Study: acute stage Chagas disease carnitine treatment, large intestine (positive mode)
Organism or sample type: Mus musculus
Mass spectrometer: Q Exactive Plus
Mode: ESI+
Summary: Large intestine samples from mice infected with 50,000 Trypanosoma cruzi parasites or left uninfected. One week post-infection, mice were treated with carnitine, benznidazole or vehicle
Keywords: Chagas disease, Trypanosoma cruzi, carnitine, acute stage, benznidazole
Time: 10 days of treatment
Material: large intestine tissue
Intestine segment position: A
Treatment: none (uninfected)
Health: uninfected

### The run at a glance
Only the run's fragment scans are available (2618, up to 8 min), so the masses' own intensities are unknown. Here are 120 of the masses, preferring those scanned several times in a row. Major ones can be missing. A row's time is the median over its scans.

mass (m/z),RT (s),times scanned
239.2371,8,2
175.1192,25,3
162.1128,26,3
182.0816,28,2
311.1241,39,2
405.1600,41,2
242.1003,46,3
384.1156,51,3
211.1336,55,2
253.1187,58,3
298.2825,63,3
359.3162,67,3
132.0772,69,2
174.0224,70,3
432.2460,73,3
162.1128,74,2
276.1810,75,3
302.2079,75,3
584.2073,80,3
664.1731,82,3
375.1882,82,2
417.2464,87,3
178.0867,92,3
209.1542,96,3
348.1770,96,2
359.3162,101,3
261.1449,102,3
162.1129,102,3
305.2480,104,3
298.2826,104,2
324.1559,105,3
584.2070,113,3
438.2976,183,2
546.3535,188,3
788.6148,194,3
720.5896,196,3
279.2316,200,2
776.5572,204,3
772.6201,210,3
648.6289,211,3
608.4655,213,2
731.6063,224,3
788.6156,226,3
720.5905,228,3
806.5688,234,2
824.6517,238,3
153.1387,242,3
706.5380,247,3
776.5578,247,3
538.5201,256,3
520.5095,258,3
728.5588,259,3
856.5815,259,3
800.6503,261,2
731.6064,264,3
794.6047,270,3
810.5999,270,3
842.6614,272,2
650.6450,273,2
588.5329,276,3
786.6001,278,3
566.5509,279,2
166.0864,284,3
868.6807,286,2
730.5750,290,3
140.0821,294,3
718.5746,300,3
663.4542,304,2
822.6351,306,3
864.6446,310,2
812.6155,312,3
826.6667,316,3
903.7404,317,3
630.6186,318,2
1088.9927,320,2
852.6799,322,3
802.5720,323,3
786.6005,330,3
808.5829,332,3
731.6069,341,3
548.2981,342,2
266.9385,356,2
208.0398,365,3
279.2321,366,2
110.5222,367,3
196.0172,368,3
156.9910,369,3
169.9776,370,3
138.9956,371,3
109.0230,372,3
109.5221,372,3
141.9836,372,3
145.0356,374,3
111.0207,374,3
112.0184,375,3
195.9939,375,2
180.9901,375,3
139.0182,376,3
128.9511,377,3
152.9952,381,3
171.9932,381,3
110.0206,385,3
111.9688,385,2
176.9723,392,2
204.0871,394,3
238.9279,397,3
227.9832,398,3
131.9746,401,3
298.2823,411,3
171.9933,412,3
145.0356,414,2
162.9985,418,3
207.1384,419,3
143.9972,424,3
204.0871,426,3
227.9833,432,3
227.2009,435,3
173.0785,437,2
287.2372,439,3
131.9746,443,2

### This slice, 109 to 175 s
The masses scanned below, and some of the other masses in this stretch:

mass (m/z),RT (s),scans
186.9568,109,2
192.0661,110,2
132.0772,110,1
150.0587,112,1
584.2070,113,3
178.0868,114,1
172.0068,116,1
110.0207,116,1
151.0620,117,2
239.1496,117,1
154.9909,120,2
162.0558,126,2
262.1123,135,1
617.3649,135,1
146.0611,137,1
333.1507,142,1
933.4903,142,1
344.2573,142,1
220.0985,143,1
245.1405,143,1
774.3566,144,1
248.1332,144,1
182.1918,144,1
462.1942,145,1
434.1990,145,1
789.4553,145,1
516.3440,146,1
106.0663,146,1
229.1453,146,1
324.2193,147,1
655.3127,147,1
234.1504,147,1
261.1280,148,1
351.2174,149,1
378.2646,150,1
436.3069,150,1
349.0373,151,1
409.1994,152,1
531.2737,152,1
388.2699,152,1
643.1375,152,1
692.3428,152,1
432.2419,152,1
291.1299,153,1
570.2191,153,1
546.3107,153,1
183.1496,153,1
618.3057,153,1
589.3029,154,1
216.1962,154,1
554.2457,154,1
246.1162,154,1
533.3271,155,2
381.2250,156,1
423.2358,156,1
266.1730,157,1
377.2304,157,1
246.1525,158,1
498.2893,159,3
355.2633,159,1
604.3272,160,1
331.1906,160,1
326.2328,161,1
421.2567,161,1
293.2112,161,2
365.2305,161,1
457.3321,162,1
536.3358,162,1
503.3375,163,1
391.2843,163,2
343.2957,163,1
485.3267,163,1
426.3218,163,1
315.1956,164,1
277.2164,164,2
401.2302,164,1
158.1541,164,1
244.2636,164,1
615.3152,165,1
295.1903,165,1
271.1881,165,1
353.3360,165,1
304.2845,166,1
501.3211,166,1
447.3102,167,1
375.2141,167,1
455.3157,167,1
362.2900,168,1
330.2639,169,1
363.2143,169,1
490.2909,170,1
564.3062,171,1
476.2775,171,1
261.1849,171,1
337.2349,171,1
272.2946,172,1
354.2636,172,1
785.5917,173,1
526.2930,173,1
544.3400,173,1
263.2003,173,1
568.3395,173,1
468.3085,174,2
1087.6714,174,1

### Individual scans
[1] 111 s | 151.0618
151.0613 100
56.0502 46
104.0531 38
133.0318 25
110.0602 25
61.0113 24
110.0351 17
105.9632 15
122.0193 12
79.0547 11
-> Composition C5H12NO2S+; not identified further. The selected precursor is its M+1 isotope peak.

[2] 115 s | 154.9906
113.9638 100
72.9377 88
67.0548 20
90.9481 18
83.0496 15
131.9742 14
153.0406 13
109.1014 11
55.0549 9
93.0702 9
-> Likely iron adduct ion: FeC4H7N2O+. Confidence 0.94.

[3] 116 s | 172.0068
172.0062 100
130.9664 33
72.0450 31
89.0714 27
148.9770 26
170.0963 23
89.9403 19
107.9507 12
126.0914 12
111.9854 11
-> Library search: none. Formula: undetermined. Losses from the precursor: C2H4O2 to 111.9854.

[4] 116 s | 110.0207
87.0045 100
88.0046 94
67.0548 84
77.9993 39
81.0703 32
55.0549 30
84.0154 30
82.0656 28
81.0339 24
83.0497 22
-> Likely inorganic or metal-containing ion. This scan alone may not settle the call. Confidence 0.88.

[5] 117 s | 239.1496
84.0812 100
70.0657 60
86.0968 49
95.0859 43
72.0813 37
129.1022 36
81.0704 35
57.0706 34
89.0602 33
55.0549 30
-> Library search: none. Formula: undetermined. Small ions: 89.0602 C4H9O2+, 86.0968 C5H12N+, 84.0812 C5H10N+, 72.0813 C4H10N+, 70.0657 C4H8N+, 57.0706 C4H9+. Commonly read as 89.0602 (polyethylene glycol unit), 86.0968 (leucine or isoleucine immonium), 84.0812 (lysine or pipecolate immonium), though other structures fit.

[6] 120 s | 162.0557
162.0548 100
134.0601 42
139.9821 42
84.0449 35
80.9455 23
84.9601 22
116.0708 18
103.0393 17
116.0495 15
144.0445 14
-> Best ion formula, uncertain: C9H8NO2+. This spectrum alone may not be enough to confirm it.

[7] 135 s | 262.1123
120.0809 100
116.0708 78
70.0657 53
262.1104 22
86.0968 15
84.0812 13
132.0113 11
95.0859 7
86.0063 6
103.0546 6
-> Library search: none. Formula: undetermined. Small ions: 120.0809 C8H10N+, 116.0708 C5H10NO2+, 103.0546 C8H7+, 95.0859 C7H11+, 86.0968 C5H12N+, 84.0812 C5H10N+, 70.0657 C4H8N+. Commonly read as 120.0809 (phenylalanine immonium), 70.0657 (proline immonium), though other structures fit.

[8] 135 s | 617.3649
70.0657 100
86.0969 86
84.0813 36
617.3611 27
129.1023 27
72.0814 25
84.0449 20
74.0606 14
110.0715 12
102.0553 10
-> Best ion formula, uncertain: C26H49N8O9+. This scan alone may not settle the call. Confidence 0.69.
Fragment ions:
- 617.3611 = C26H49N8O9+ precursor
- 129.1023 = C6H13N2O+
- 110.0715 = C5H8N3+
- 102.0553 = C4H8NO2+
- 86.0969 = C5H12N+
- 84.0813 = C5H10N+
- 84.0449 = C4H6NO+
- 74.0606 = C3H8NO+
- 72.0814 = C4H10N+
- 70.0657 = C4H8N+

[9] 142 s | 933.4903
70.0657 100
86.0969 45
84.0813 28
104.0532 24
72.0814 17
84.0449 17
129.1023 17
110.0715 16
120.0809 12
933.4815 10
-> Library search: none. Formula: undetermined. Small ions: 120.0809 C8H10N+, 110.0715 C5H8N3+, 86.0969 C5H12N+, 84.0813 C5H10N+, 84.0449 C4H6NO+, 72.0814 C4H10N+, 70.0657 C4H8N+. Commonly read as 110.0715 (histidine immonium), 86.0969 (leucine or isoleucine immonium), 84.0813 (lysine or pipecolate immonium), though other structures fit.

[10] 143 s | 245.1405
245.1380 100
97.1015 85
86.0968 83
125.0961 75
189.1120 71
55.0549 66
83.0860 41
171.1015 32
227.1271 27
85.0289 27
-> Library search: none. Formula: undetermined. Small ions: 97.1015 C7H13+, 86.0968 C5H12N+, 85.0289 C4H5O2+, 83.0860 C6H11+, 55.0549 C4H7+. Commonly read as 86.0968 (leucine or isoleucine immonium), though other structures fit.

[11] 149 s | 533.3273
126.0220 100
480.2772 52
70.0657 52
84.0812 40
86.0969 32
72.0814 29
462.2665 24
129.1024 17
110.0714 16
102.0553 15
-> [M+NH4]+ of C26H45NO7S; a weak lead is taurohyocholic acid, CC(CCC(=O)NCCS(=O)(=O)O)C1CCC2C3C(O)C(O)C4CC(O)CCC4(C)C3CCC12C or something close to it. Confidence 0.64.
Fragment ions:
- 480.2772 = C26H42NO5S+ (2 H2O + NH3 lost)
- 462.2665 = C26H40NO4S+
- 129.1024 = C6H13N2O+
- 126.0220 = C2H8NO3S+
- 102.0553 = C4H8NO2+
- 86.0969 = C5H12N+
- 84.0812 = C5H10N+
- 72.0814 = C4H10N+
- 70.0657 = C4H8N+
Candidates for C26H45NO7S [M+NH4]+, with the chance of each:
- taurohyocholic acid, CC(CCC(=O)NCCS(=O)(=O)O)C1CCC2C3C(O)C(O)C4CC(O)CCC4(C)C3CCC12C: 18%
- CC(CCC(=O)NCCS(=O)(=O)O)C1CCC2C3(O)CCC4CC(O)CCC4(C)C3CC(O)C12C: 9%
- not listed: 73%

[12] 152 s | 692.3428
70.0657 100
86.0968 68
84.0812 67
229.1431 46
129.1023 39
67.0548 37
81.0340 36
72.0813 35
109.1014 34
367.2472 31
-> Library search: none. Formula: undetermined. Small ions: 109.1014 C8H13+, 86.0968 C5H12N+, 84.0812 C5H10N+, 81.0340 C5H5O+, 72.0813 C4H10N+, 70.0657 C4H8N+, 67.0548 C5H7+. Commonly read as 84.0812 (lysine or pipecolate immonium), 70.0657 (proline immonium), though other structures fit.

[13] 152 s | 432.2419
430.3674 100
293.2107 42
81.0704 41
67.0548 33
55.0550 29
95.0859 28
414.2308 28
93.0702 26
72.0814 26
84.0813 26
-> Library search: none. Formula: undetermined. Losses from the precursor: H2O to 414.2308. Small ions: 95.0859 C7H11+, 93.0702 C7H9+, 84.0813 C5H10N+, 81.0704 C6H9+, 72.0814 C4H10N+, 67.0548 C5H7+, 55.0550 C4H7+. Commonly read as 84.0813 (lysine or pipecolate immonium), though other structures fit.

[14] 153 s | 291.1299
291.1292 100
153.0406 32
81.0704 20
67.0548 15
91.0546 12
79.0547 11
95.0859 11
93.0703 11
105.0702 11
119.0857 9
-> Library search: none. Formula: undetermined. Small ions: 119.0857 C9H11+, 105.0702 C8H9+, 95.0859 C7H11+, 91.0546 C7H7+, 81.0704 C6H9+, 79.0547 C6H7+, 67.0548 C5H7+. Commonly read as 91.0546 (benzyl or tropylium), though other structures fit.

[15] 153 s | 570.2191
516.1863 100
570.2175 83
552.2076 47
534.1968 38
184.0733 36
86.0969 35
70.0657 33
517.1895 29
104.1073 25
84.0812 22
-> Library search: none. Formula: undetermined. Losses from the precursor: H2O to 552.2076. Small ions: 104.1073 C5H14NO+, 86.0969 C5H12N+, 84.0812 C5H10N+, 70.0657 C4H8N+. Commonly read as 104.1073 (choline), 84.0812 (lysine or pipecolate immonium), 70.0657 (proline immonium), though other structures fit.

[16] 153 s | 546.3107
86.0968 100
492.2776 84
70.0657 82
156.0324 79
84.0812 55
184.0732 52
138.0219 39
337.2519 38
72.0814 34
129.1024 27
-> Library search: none. Formula: undetermined. Small ions: 86.0968 C5H12N+, 84.0812 C5H10N+, 72.0814 C4H10N+, 70.0657 C4H8N+. Commonly read as 84.0812 (lysine or pipecolate immonium), 70.0657 (proline immonium), though other structures fit.

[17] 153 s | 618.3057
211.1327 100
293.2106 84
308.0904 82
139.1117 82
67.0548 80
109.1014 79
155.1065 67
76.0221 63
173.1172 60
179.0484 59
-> Best ion formula, uncertain: C28H48N3O10S+. This spectrum alone may not be enough to confirm it. Confidence 0.56.
Fragment ions:
- 211.1327 = C12H19O3+
- 179.0484 = C5H11N2O3S+
- 173.1172 = C9H17O3+
- 155.1065 = C9H15O2+
- 139.1117 = C9H15O+
- 109.1014 = C8H13+
- 76.0221 = C2H6NS+
- 67.0548 = C5H7+

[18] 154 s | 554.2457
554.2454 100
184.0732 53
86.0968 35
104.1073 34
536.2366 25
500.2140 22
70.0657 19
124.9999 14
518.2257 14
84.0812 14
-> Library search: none. Candidate ion formulas, none certain: C30H34F2N3O5+ 0.17; C27H37N3NaO8+ 0.09. Losses from the precursor: H2O to 536.2366, 2 H2O to 518.2257, 3 H2O to 500.2140. Small ions: 104.1073 C5H14NO+, 86.0968 C5H12N+, 84.0812 C5H10N+, 70.0657 C4H8N+. Commonly read as 104.1073 (choline), 84.0812 (lysine or pipecolate immonium), 70.0657 (proline immonium), though other structures fit.

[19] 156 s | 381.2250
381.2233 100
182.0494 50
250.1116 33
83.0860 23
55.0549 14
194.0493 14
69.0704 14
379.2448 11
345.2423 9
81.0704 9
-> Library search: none. Formula: undetermined. Small ions: 83.0860 C6H11+, 81.0704 C6H9+, 69.0704 C5H9+, 55.0549 C4H7+.

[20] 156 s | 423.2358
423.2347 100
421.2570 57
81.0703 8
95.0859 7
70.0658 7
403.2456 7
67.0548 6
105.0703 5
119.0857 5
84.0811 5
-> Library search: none. Formula: undetermined. Small ions: 119.0857 C9H11+, 105.0703 C8H9+, 95.0859 C7H11+, 84.0811 C5H10N+, 81.0703 C6H9+, 70.0658 C4H8N+, 67.0548 C5H7+.

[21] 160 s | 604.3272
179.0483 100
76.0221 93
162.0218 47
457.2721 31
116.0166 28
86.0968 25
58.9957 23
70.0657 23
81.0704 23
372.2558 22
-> C28H50N3O9S+; most likely C28H49N3O9S as [M+H]+. No structure assigned. Confidence 0.79.
Fragment ions:
- 162.0218 = C5H8NO3S+
- 116.0166 = C4H6NOS+
- 86.0968 = C5H12N+
- 81.0704 = C6H9+
- 76.0221 = C2H6NS+
- 70.0657 = C4H8N+
- 58.9957 = C2H3S+

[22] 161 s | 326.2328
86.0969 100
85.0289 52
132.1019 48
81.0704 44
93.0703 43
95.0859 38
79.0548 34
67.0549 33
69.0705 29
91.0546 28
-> Composition C18H32NO4+; not identified further. Confidence 1.00. Class: Carboxylic acids and derivatives.
Fragment ions:
- 132.1019 = C6H14NO2+
- 95.0859 = C7H11+
- 93.0703 = C7H9+
- 91.0546 = C7H7+
- 86.0969 = C5H12N+
- 85.0289 = C4H5O2+
- 81.0704 = C6H9+
- 79.0548 = C6H7+
- 69.0705 = C5H9+
- 67.0549 = C5H7+
Candidates for C18H31NO4 [M+H]+, with the chance of each:
- N-<9,10-dihydrojasmonoyl>-(S)-isoleucine, CCCCCC1C(=O)CCC1CC(=O)NC(C(=O)O)C(C)CC: 21%
- not listed: 79%

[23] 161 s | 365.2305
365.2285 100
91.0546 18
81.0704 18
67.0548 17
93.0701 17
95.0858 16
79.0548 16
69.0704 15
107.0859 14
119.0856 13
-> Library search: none. Formula: undetermined. Small ions: 119.0856 C9H11+, 107.0859 C8H11+, 95.0858 C7H11+, 93.0701 C7H9+, 91.0546 C7H7+, 81.0704 C6H9+, 79.0548 C6H7+, 69.0704 C5H9+, 67.0548 C5H7+. Commonly read as 91.0546 (benzyl or tropylium), though other structures fit.

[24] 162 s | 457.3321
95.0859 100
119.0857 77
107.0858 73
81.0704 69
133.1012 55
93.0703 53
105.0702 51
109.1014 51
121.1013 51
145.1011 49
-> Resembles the [M+H-H2O]+ spectrum of Asiatic Acid (CC1CCC2(C(=O)O)CCC3(C)C(=CCC4C5(C)CC(O)C(O)C(C)(CO)C5CCC43C)C2C1C, m/z 471.3469); the precursor differs by -CH2. 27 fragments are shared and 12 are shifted. Ion formula C29H45O4+.
Fragment ions:
- 145.1011 = C11H13+
- 133.1012 = C10H13+
- 121.1013 = C9H13+
- 119.0857 = C9H11+
- 109.1014 = C8H13+
- 107.0858 = C8H11+
- 105.0702 = C8H9+
- 95.0859 = C7H11+
- 93.0703 = C7H9+
- 81.0704 = C6H9+

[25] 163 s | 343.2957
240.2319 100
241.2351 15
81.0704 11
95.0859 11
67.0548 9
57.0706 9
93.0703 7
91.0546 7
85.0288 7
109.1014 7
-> Composition C19H39N2O3+; not identified further. Confidence 1.00.
Fragment ions:
- 240.2319 = C15H30NO+
- 109.1014 = C8H13+
- 95.0859 = C7H11+
- 93.0703 = C7H9+
- 91.0546 = C7H7+
- 85.0288 = C4H5O2+
- 81.0704 = C6H9+
- 67.0548 = C5H7+
- 57.0706 = C4H9+

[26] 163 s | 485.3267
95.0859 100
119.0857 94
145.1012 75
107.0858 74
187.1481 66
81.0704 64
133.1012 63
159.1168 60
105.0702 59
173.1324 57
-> Composition C30H45O5+; not identified further. Confidence 1.00.
Fragment ions:
- 187.1481 = C14H19+
- 173.1324 = C13H17+
- 159.1168 = C12H15+
- 145.1012 = C11H13+
- 133.1012 = C10H13+
- 119.0857 = C9H11+
- 107.0858 = C8H11+
- 105.0702 = C8H9+
- 95.0859 = C7H11+
- 81.0704 = C6H9+

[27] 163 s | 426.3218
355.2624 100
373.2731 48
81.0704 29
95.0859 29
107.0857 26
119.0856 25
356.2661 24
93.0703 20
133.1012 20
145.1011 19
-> Composition C24H44NO5+; not identified further. Confidence 1.00.
Fragment ions:
- 373.2731 = C24H37O3+ (2 H2O + NH3 lost)
- 355.2624 = C24H35O2+
- 145.1011 = C11H13+
- 133.1012 = C10H13+
- 119.0856 = C9H11+
- 107.0857 = C8H11+
- 95.0859 = C7H11+
- 93.0703 = C7H9+
- 81.0704 = C6H9+

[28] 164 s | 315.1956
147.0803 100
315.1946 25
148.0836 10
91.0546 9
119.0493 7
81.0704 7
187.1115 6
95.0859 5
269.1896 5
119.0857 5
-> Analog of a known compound (CC(C)C1=CC2=CCC3C(C)(C(=O)O)CCCC3(C)C2CC1=O); mass difference -2.0157, -H2. 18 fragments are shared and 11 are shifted. Ion C20H27O3+, neutral C20H26O3. Treat the relationship as a lead only.
Fragment ions:
- 315.1946 = C20H27O3+ precursor
- 269.1896 = C19H25O+ (CH2O2 lost)
- 147.0803 = C10H11O+
- 119.0857 = C9H11+
- 119.0493 = C8H7O+
- 95.0859 = C7H11+
- 91.0546 = C7H7+
- 81.0704 = C6H9+

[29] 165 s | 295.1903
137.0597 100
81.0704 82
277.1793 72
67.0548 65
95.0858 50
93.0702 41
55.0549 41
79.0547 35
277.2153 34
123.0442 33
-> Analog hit: FA 18:2;O3 | [M+H-2H2O]+ | delta +1.9793 | +O -CH2. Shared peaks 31, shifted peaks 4. That gives C17H27O4+. Treat the relationship as a lead only.
Fragment ions:
- 277.1793 = C17H25O3+ (H2O lost)
- 137.0597 = C8H9O2+
- 123.0442 = C7H7O2+
- 95.0858 = C7H11+
- 93.0702 = C7H9+
- 81.0704 = C6H9+
- 79.0547 = C6H7+
- 67.0548 = C5H7+
- 55.0549 = C4H7+

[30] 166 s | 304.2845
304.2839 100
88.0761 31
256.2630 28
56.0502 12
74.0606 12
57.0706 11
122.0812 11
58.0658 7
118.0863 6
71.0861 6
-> Composition C17H38NO3+; not identified further. Confidence 0.98.
Fragment ions:
- 304.2839 = C17H38NO3+ precursor
- 256.2630 = C16H34NO+ (CH4O2 lost)
- 122.0812 = C4H12NO3+
- 118.0863 = C5H12NO2+
- 88.0761 = C4H10NO+
- 74.0606 = C3H8NO+
- 71.0861 = C5H11+
- 58.0658 = C3H8N+
- 57.0706 = C4H9+
- 56.0502 = C3H6N+

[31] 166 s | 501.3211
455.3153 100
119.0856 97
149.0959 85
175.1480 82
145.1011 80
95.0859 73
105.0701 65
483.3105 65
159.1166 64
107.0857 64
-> C30H45O6+; most likely C30H44O6 as [M+H]+. No structure assigned. Confidence 0.95.
Fragment ions:
- 483.3105 = C30H43O5+ (H2O lost)
- 455.3153 = C29H43O4+ (CH2O2 lost)
- 175.1480 = C13H19+
- 159.1166 = C12H15+
- 149.0959 = C10H13O+
- 145.1011 = C11H13+
- 119.0856 = C9H11+
- 107.0857 = C8H11+
- 105.0701 = C8H9+
- 95.0859 = C7H11+
Candidates for C30H44O6 [M+H]+, with the chance of each:
- Diospyric acid a, C=C1CCC2(C(=O)O)CCC3(C)C(=CCC4C5(C)CCC(O)C(C)(C(=O)O)C5CCC43C)C2C1(C)O: 8%
- CC1=C(C)C2C3=CCC4C5(C)CC(O)C(O)C(C)(C(=O)O)C5CCC4(C)C3(C)CCC2C(C(=O)O)C1: 4%
- CC1CC(=O)C2(C)CCC3(C)C(=C(O)C(=O)C4C5(C)CCC(O)C(C)(C(=O)O)C5CCC43C)C2C1C: 4%
- CC1(C)C=C2C3=CCC4C5(C)CC(O)C(O)C(C)(C(=O)O)C5CCC4(C)C3(C)CCC2(C(=O)O)CC1: 3%
- not listed: 81%

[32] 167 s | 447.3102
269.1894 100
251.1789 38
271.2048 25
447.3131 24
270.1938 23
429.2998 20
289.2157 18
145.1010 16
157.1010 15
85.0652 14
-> C27H43O5+; most likely C27H42O5 as [M+H]+. No structure assigned. Confidence 0.81. Class: Steroids and steroid derivatives.
Fragment ions:
- 447.3131 = C27H43O5+ precursor
- 429.2998 = C27H41O4+ (H2O lost)
- 289.2157 = C19H29O2+
- 269.1894 = C19H25O+
- 157.1010 = C12H13+
- 145.1010 = C11H13+
- 85.0652 = C5H9O+

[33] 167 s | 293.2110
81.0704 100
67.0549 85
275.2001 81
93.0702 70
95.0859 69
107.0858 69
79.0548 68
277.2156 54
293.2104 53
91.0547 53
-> Composition C18H29O3+; not identified further. Confidence 1.00.
Fragment ions:
- 293.2104 = C18H29O3+ precursor
- 275.2001 = C18H27O2+ (H2O lost)
- 107.0858 = C8H11+
- 95.0859 = C7H11+
- 93.0702 = C7H9+
- 91.0547 = C7H7+
- 81.0704 = C6H9+
- 79.0548 = C6H7+
- 67.0549 = C5H7+

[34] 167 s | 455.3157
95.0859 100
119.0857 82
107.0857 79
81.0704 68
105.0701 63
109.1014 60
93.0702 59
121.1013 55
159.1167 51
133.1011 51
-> Level 4: C29H43O4+.
Fragment ions:
- 159.1167 = C12H15+
- 133.1011 = C10H13+
- 121.1013 = C9H13+
- 119.0857 = C9H11+
- 109.1014 = C8H13+
- 107.0857 = C8H11+
- 105.0701 = C8H9+
- 95.0859 = C7H11+
- 93.0702 = C7H9+
- 81.0704 = C6H9+

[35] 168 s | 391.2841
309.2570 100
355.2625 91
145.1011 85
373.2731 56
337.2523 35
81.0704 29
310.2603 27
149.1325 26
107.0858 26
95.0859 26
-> Neutral formula C24H38O4 ([M+H]+); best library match 12-Ketolithocholic acid, SMILES CC(CCC(=O)O)C1CCC2C3CCC4CC(O)CCC4(C)C3CC(=O)C12C.
Fragment ions:
- 373.2731 = C24H37O3+ (H2O lost)
- 355.2625 = C24H35O2+ (2 H2O lost)
- 337.2523 = C24H33O+ (3 H2O lost)
- 309.2570 = C23H33+
- 149.1325 = C11H17+
- 145.1011 = C11H13+
- 107.0858 = C8H11+
- 95.0859 = C7H11+
- 81.0704 = C6H9+

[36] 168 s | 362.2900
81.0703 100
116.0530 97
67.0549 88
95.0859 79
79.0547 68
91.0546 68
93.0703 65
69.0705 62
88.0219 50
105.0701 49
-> Composition C19H40NO5+; not identified further. Confidence 0.96.
Fragment ions:
- 105.0701 = C8H9+
- 95.0859 = C7H11+
- 93.0703 = C7H9+
- 91.0546 = C7H7+
- 81.0703 = C6H9+
- 79.0547 = C6H7+
- 69.0705 = C5H9+
- 67.0549 = C5H7+

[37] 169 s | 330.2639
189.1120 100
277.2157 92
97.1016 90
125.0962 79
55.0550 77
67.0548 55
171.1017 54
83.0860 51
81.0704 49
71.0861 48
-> C18H36NO4+; most likely C18H32O4 as [M+NH4]+. No structure assigned. Confidence 0.96.
Fragment ions:
- 277.2157 = C18H29O2+ (2 H2O + NH3 lost)
- 189.1120 = C9H17O4+
- 171.1017 = C9H15O3+
- 125.0962 = C8H13O+
- 97.1016 = C7H13+
- 83.0860 = C6H11+
- 81.0704 = C6H9+
- 71.0861 = C5H11+
- 67.0548 = C5H7+
- 55.0550 = C4H7+

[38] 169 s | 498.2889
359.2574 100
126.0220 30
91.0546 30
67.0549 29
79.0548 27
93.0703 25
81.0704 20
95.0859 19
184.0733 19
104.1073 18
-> This mass peaks at the same time as that of scan 11, and together they fit one molecule, C26H45NO7S, as [M+NH4]+ there and [M+H-H2O]+ here. So this ion is probably C26H44NO6S+.
Fragment ions:
- 359.2574 = C23H35O3+
- 126.0220 = C2H8NO3S+
- 104.1073 = C5H14NO+
- 95.0859 = C7H11+
- 93.0703 = C7H9+
- 91.0546 = C7H7+
- 81.0704 = C6H9+
- 79.0548 = C6H7+
- 67.0549 = C5H7+

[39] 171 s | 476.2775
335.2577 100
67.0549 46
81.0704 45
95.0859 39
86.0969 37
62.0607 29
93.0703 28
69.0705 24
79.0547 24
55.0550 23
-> Composition C23H43NO7P+; not identified further. Confidence 1.00.
Fragment ions:
- 335.2577 = C21H35O3+
- 95.0859 = C7H11+
- 93.0703 = C7H9+
- 86.0969 = C5H12N+
- 81.0704 = C6H9+
- 79.0547 = C6H7+
- 69.0705 = C5H9+
- 67.0549 = C5H7+
- 62.0607 = C2H8NO+
- 55.0550 = C4H7+

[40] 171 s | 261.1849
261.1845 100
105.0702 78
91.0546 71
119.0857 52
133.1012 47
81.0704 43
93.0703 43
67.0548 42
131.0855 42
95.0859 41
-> Composition C17H25O2+; not identified further. Confidence 0.99.
Fragment ions:
- 261.1845 = C17H25O2+ precursor
- 133.1012 = C10H13+
- 131.0855 = C10H11+
- 119.0857 = C9H11+
- 105.0702 = C8H9+
- 95.0859 = C7H11+
- 93.0703 = C7H9+
- 91.0546 = C7H7+
- 81.0704 = C6H9+
- 67.0548 = C5H7+

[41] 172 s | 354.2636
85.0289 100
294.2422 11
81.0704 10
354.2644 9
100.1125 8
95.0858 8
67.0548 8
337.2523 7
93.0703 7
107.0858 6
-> Composition C20H36NO4+; not identified further. Confidence 0.96.
Fragment ions:
- 354.2644 = C20H36NO4+ precursor
- 294.2422 = C18H32NO2+ (C2H4O2 lost)
- 107.0858 = C8H11+
- 100.1125 = C6H14N+
- 95.0858 = C7H11+
- 93.0703 = C7H9+
- 85.0289 = C4H5O2+
- 81.0704 = C6H9+
- 67.0548 = C5H7+

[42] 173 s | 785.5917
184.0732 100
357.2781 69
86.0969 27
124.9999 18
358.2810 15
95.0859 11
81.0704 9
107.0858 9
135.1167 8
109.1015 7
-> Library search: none. Formula: undetermined. Small ions: 135.1167 C10H15+, 109.1015 C8H13+, 107.0858 C8H11+, 95.0859 C7H11+, 86.0969 C5H12N+, 81.0704 C6H9+.

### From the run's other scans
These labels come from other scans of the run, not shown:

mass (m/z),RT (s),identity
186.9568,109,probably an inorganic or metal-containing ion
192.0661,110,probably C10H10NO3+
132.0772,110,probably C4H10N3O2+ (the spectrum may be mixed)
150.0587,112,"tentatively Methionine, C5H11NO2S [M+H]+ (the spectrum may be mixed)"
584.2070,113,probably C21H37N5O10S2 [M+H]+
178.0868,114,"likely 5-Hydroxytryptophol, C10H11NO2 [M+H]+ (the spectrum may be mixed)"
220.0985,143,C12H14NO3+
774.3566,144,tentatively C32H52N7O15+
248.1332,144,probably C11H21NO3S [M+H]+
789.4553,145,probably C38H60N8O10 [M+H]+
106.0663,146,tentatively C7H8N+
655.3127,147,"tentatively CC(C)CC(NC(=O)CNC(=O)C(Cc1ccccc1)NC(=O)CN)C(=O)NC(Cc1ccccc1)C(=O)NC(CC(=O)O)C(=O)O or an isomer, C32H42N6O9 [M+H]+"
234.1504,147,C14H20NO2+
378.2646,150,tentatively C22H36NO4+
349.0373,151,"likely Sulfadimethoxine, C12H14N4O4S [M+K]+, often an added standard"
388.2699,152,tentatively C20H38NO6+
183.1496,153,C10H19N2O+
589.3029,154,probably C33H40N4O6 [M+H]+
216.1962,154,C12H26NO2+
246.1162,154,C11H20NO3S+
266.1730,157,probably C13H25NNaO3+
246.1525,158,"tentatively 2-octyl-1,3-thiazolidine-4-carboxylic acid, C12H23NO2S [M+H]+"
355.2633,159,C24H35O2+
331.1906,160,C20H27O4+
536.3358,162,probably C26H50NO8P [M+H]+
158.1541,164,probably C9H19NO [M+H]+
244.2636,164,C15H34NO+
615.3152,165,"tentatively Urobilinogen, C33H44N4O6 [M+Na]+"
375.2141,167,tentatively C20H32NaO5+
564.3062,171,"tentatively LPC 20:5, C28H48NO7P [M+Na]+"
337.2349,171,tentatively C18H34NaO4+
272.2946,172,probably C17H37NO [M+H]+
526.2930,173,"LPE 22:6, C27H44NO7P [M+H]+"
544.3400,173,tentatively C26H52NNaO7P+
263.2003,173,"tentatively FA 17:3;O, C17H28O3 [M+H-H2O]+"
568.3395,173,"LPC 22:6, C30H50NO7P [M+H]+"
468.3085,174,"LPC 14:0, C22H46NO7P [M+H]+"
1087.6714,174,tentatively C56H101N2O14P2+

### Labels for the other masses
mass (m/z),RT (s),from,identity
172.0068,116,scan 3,no label
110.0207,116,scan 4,probably an inorganic or metal-containing ion
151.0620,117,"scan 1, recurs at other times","perhaps an isotope peak of C5H12NO2S+ (perhaps background, or a peak's tail)"
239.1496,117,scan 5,no label
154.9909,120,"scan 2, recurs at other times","probably an iron adduct ion (perhaps background, or a peak's tail)"
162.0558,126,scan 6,tentatively C9H8NO2+
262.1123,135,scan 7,no label
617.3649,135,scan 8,tentatively C26H49N8O9+
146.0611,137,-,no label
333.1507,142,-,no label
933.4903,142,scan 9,no label
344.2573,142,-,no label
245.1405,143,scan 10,no label
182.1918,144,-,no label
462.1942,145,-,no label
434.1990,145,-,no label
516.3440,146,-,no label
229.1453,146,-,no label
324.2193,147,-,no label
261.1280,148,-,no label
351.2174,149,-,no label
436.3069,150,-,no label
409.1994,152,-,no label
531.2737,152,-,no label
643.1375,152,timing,"probably [2M+Na]+ of the molecule that gives 349.0373 (likely Sulfadimethoxine), often an added standard"
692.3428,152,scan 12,no label
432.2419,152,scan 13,no label
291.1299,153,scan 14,no label
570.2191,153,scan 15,no label
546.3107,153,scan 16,no label
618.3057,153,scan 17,tentatively C28H48N3O10S+
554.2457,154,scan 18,no label
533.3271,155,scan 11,"tentatively taurohyocholic acid or an isomer, C26H45NO7S [M+NH4]+"
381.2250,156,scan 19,no label
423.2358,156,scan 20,no label
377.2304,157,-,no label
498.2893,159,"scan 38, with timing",probably [M+H-H2O]+ of the molecule that gives 533.3271 (tentatively taurohyocholic acid or an isomer)
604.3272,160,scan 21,probably C28H49N3O9S [M+H]+
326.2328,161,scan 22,C18H32NO4+
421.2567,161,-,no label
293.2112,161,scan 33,C18H29O3+
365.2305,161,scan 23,no label
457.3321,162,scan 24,C29H45O4+
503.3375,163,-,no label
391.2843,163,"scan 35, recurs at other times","putatively 12-Ketolithocholic acid, C24H38O4 [M+H]+ (perhaps background, or a peak's tail)"
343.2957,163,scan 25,C19H39N2O3+
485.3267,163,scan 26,C30H45O5+
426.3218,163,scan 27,C24H44NO5+
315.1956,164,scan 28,C20H27O3+
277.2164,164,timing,probably [M+H-2H2O]+ of the molecule that gives 330.2639 (C18H32O4)
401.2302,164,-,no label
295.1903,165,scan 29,C17H27O4+
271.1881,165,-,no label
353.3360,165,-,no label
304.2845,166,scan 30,C17H38NO3+
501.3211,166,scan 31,probably C30H44O6 [M+H]+
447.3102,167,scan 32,probably C27H42O5 [M+H]+
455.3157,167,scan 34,C29H43O4+
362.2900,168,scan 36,C19H40NO5+
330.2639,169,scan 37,probably C18H32O4 [M+NH4]+
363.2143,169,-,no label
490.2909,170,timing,probably [M+Na]+ of the molecule that gives 468.3085 (LPC 14:0)
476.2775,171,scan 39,C23H43NO7P+
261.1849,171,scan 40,C17H25O2+
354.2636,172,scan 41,C20H36NO4+
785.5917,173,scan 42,no label

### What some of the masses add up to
- At 151 s, 2 masses probably come from one molecule, likely Sulfadimethoxine (C12H14N4O4S), often an added standard: 349.0373 [M+K]+ and 643.1375 [2M+Na]+.
- At 155 s, 2 masses probably come from one molecule, tentatively taurohyocholic acid or an isomer (C26H45NO7S): 533.3271 [M+NH4]+ and 498.2893 [M+H-H2O]+.
- At 169 s, 2 masses probably come from one molecule, C18H32O4: 330.2639 [M+NH4]+ and 277.2164 [M+H-2H2O]+.
- At 174 s, 2 masses probably come from one molecule, LPC 14:0 (C22H46NO7P): 468.3085 [M+H]+ and 490.2909 [M+Na]+.